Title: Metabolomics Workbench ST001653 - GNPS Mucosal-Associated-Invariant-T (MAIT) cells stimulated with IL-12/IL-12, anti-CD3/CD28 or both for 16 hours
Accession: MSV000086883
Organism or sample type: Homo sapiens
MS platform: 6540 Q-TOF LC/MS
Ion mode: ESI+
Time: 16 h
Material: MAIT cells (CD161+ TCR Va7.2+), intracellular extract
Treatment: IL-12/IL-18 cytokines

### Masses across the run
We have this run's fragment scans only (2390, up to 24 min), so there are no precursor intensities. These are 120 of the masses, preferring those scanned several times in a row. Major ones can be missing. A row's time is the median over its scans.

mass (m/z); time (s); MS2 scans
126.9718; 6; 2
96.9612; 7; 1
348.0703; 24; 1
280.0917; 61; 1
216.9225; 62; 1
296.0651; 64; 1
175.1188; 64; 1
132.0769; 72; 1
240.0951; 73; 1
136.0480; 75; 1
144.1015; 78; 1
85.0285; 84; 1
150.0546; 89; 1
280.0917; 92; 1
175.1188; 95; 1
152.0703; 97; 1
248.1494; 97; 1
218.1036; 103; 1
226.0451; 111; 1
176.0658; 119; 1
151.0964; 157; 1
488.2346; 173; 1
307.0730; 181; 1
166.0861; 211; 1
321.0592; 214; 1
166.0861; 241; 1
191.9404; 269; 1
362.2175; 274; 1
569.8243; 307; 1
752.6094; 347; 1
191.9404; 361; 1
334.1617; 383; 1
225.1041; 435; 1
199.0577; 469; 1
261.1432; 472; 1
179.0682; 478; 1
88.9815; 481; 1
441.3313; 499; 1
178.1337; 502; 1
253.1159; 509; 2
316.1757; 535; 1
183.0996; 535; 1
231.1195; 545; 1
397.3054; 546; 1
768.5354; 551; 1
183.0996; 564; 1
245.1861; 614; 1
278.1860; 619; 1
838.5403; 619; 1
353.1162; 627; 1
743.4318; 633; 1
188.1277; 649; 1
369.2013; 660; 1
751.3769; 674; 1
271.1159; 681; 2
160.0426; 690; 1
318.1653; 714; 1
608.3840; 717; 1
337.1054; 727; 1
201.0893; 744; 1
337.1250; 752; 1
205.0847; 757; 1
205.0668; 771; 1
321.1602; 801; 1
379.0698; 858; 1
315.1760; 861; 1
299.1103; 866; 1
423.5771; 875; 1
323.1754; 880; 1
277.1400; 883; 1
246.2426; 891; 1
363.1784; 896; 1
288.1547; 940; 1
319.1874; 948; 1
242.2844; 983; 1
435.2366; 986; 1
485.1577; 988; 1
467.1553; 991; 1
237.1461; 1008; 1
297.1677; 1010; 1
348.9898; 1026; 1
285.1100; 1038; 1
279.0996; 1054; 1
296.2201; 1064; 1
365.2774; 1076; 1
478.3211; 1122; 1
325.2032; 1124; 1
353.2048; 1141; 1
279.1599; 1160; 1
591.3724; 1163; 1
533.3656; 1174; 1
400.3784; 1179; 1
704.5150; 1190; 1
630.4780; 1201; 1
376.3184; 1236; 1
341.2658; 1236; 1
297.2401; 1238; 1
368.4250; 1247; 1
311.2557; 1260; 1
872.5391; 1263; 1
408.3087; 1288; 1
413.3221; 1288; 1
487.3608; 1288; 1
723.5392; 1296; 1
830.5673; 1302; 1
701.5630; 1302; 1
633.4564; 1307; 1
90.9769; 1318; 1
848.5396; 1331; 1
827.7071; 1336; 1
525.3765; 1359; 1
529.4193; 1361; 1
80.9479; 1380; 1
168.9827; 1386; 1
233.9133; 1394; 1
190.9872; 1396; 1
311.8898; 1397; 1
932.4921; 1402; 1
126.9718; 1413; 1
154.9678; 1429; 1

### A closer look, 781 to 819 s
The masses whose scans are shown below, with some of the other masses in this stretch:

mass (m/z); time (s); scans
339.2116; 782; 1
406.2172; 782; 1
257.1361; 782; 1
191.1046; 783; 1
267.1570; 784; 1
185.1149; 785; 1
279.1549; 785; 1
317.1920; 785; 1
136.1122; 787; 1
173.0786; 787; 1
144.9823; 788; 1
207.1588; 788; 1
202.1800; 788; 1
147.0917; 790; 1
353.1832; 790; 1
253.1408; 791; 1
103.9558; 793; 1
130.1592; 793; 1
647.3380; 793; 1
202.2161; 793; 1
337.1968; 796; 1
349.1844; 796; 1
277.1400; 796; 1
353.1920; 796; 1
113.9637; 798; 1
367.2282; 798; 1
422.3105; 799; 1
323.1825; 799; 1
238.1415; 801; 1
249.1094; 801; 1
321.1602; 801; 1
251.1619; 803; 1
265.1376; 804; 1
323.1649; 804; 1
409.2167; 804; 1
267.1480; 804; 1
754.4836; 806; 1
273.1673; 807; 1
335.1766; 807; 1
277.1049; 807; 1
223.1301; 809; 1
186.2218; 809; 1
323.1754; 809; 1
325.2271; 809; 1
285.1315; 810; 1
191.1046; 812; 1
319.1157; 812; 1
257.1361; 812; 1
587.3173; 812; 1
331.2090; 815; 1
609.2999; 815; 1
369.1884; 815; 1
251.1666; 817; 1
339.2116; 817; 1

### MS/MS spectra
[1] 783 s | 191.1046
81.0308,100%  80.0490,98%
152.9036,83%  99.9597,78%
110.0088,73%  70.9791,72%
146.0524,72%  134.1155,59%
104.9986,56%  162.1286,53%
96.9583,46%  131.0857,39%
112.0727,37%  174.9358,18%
Best ion formula, uncertain: C10H16NaO2+. This scan alone may not settle the call. Much of the strong signal is not assigned to this ion.

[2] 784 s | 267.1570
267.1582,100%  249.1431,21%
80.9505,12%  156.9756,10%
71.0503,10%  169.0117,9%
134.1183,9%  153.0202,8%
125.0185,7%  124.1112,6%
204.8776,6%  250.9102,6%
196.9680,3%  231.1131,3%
Low-mass fragments fit 134.1183 C6H16NO2+, 124.1112 C8H14N+.

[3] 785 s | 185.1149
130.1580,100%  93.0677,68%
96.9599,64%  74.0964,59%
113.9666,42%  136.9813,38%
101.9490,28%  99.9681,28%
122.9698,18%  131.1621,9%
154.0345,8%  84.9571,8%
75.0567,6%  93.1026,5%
Low-mass fragments fit 74.0964 C4H12N+.

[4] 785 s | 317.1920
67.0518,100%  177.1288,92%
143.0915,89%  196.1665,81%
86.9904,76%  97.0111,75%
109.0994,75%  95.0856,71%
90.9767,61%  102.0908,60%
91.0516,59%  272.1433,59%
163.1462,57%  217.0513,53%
Low-mass fragments fit 95.0856 C7H11+.

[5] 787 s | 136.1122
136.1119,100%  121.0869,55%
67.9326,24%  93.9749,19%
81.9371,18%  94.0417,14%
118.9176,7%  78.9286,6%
Best ion formula, uncertain: C9H14N+. Much of the strong signal is not assigned to this ion.

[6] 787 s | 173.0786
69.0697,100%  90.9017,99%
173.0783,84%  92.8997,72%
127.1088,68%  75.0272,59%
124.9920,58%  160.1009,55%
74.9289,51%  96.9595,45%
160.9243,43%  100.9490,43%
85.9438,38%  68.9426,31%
Likely inorganic or metal-containing ion. This scan alone may not settle the call.

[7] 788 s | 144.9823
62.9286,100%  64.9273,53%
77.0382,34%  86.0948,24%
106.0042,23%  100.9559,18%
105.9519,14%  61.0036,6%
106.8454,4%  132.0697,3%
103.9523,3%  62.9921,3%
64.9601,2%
Likely inorganic or metal-containing ion.

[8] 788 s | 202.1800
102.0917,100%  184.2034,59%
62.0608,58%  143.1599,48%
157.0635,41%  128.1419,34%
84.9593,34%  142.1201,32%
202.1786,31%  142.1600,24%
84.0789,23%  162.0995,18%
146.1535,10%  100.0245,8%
[M+H]+ of C11H23NO2; best candidate, uncertain: 4-Hydroxy-1-(2-hydroxyethyl)-2,2,6,6-tetramethylpiperidine, CC1(C)CC(O)CC(C)(C)N1CCO.

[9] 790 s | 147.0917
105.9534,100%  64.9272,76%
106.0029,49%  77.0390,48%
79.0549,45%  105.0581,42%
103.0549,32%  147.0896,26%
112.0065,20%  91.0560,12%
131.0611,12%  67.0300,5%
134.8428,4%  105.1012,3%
Best ion formula, uncertain: C9H11N2+. Much of the strong signal is not assigned to this ion.

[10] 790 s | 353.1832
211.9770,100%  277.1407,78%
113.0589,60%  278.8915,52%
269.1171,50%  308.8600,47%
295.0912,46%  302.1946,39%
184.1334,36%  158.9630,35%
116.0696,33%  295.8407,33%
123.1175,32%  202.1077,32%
Low-mass fragments fit 123.1175 C9H15+, 116.0696 C5H10NO2+.

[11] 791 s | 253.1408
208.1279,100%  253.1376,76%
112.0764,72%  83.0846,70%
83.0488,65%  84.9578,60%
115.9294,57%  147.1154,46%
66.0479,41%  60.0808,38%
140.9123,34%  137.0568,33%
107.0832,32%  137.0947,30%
Mass differences fit C6H10O4 to 107.0832. Low-mass fragments fit 83.0846 C6H11+, 60.0808 C3H10N+.

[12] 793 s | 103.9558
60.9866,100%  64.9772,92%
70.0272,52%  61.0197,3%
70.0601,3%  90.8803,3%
Likely inorganic or metal-containing ion.

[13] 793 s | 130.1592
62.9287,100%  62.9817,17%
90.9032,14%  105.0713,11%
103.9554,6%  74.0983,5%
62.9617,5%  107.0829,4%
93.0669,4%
Best ion formula, uncertain: C8H20N+. Much of the strong signal is not assigned to this ion.

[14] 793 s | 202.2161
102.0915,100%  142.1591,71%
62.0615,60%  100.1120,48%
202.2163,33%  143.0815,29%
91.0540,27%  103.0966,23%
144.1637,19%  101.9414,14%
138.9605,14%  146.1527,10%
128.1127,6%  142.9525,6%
Ion C12H28NO+, likely [M+H]+ of C12H27NO; structure open. This scan alone may not settle the call.
Peak assignments:
- 100.1120 = C6H14N+
- 102.0915 = C5H12NO+
- 142.1591 = C9H20N+
- 202.2163 = C12H28NO+ precursor

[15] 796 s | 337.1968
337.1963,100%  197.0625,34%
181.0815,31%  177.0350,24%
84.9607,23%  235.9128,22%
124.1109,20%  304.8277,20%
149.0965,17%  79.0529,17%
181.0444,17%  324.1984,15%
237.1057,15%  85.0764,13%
Low-mass fragments fit 149.0965 C10H13O+, 85.0764 C4H9N2+.

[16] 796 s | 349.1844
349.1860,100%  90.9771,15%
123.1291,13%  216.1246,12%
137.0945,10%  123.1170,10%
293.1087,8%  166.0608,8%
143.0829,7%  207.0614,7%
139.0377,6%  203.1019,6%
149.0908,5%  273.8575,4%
Low-mass fragments fit 123.1170 C9H15+.

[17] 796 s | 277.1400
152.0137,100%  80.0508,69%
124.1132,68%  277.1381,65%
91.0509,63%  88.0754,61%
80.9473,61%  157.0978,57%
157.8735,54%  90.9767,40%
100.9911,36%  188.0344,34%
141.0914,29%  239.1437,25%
Low-mass fragments fit 141.0914 C8H13O2+, 88.0754 C4H10NO+.

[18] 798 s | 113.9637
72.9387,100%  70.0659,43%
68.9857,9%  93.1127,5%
Likely inorganic or metal-containing ion. This scan alone may not settle the call.

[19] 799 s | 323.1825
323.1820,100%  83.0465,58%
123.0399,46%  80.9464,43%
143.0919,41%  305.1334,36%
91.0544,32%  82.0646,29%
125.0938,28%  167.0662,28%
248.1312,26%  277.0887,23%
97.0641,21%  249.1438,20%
Best ion formula, uncertain: C16H28NaO5+. Another ion of the same compound would help confirm this.

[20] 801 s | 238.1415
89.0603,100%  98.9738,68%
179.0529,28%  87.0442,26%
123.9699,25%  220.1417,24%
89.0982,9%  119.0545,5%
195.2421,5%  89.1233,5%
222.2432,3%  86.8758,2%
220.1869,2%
Low-mass fragments fit 89.0603 C4H9O2+, 87.0442 C4H7O2+.

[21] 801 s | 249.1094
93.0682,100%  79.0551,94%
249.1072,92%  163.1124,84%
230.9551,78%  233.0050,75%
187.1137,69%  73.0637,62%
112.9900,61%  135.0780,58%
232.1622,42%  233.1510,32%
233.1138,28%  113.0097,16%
Low-mass fragments fit 163.1124 C11H15O+, 79.0551 C6H7+.

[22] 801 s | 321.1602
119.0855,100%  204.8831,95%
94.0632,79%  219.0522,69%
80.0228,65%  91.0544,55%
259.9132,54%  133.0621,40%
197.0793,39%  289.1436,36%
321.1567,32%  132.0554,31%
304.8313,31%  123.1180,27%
Low-mass fragments fit 132.0554 C7H6N3+, 119.0855 C9H11+, 91.0544 C7H7+.

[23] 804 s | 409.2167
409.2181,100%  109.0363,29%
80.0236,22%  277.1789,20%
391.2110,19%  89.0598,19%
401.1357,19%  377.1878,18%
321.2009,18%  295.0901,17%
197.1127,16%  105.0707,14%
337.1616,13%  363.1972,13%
Low-mass fragments fit 105.0707 C8H9+, 89.0598 C4H9O2+, 80.0236 C3H2N3+.

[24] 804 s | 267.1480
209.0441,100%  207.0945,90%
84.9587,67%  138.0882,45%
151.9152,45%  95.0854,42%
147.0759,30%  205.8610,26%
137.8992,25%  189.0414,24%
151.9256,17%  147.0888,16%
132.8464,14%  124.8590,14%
Low-mass fragments fit 147.0759 C5H11N2O3+, 95.0854 C7H11+.

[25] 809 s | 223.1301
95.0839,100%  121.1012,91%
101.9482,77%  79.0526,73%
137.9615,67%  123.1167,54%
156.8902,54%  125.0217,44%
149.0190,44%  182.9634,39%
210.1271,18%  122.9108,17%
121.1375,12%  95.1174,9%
Low-mass fragments fit 123.1167 C9H15+.

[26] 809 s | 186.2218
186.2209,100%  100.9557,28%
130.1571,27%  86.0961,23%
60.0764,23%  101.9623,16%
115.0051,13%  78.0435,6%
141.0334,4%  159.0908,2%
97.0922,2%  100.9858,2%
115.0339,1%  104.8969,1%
Best ion formula, uncertain: C12H28N+.

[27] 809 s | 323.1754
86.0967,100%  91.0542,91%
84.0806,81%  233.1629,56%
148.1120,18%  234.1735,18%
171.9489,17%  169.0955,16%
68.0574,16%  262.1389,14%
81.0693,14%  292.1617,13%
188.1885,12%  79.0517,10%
Ion C20H23N2O2+, likely [M+H]+ of C20H22N2O2; structure open.
Peak assignments:
- 81.0693 = C6H9+
- 84.0806 = C5H10N+
- 86.0967 = C5H12N+
- 91.0542 = C7H7+
- 148.1120 = C10H14N+

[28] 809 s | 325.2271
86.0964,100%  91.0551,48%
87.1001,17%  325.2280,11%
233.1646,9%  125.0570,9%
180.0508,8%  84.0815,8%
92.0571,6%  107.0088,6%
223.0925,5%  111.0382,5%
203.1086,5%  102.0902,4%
Low-mass fragments fit 86.0964 C5H12N+, 84.0815 C5H10N+.

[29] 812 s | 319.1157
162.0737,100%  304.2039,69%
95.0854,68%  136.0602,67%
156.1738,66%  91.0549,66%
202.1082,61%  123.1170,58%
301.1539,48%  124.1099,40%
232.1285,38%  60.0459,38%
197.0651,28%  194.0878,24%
Low-mass fragments fit 123.1170 C9H15+, 95.0854 C7H11+, 91.0549 C7H7+.

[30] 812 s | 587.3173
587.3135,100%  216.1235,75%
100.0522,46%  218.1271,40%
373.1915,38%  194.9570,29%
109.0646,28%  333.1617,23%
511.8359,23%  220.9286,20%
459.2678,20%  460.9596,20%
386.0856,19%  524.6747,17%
Unknown.

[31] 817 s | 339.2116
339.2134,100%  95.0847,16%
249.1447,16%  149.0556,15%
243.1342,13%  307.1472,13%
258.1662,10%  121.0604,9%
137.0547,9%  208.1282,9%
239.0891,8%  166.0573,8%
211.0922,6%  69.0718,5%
Candidate ion formulas, none certain: C16H36O3PS+, score 0.19. Low-mass fragments fit 95.0847 C7H11+.

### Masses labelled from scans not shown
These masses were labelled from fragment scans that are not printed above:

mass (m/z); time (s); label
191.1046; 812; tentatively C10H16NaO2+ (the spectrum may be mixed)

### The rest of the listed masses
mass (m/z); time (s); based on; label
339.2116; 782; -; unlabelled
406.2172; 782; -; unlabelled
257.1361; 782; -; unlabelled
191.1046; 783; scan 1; tentatively C10H16NaO2+ (the spectrum may be mixed)
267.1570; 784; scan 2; unlabelled
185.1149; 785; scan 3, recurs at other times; unlabelled (perhaps background, or a peak's tail)
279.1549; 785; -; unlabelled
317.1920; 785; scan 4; unlabelled
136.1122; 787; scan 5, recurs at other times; tentatively C9H14N+ (the spectrum may be mixed) (perhaps background, or a peak's tail)
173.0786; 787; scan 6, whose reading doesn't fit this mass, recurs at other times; unlabelled (perhaps background, or a peak's tail)
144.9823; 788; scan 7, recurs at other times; probably an inorganic or metal-containing ion (perhaps background, or a peak's tail)
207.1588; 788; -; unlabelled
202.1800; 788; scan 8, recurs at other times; tentatively 4-Hydroxy-1-(2-hydroxyethyl)-2,2,6,6-tetramethylpiperidine, C11H23NO2 [M+H]+, usually a lab contaminant (perhaps background, or a peak's tail)
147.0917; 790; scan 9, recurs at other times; tentatively C9H11N2+ (the spectrum may be mixed) (perhaps background, or a peak's tail)
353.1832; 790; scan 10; unlabelled
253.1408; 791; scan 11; unlabelled
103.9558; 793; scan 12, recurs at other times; probably an inorganic or metal-containing ion (perhaps background, or a peak's tail)
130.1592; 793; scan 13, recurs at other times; tentatively C8H20N+ (the spectrum may be mixed) (perhaps background, or a peak's tail)
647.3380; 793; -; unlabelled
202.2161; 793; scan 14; probably C12H27NO [M+H]+
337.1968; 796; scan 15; unlabelled
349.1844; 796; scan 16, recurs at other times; unlabelled (perhaps background, or a peak's tail)
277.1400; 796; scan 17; unlabelled
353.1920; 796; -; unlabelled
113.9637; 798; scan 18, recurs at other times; probably an inorganic or metal-containing ion (perhaps background, or a peak's tail)
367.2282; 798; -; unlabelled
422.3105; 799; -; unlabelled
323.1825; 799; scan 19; tentatively C16H28NaO5+
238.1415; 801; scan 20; unlabelled
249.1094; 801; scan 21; unlabelled
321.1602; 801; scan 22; unlabelled
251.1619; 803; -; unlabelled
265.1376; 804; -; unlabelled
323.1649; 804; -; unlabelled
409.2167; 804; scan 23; unlabelled
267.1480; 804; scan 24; unlabelled
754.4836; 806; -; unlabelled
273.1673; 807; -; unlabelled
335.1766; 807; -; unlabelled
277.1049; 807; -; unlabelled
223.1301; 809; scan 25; unlabelled
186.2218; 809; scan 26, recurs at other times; tentatively C12H28N+ (perhaps background, or a peak's tail)
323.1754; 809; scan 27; probably C20H22N2O2 [M+H]+
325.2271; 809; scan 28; unlabelled
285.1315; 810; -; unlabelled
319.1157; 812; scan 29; unlabelled
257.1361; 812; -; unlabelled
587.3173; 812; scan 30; unlabelled
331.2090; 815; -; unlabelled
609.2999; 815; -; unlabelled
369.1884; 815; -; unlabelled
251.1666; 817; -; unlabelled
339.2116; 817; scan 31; unlabelled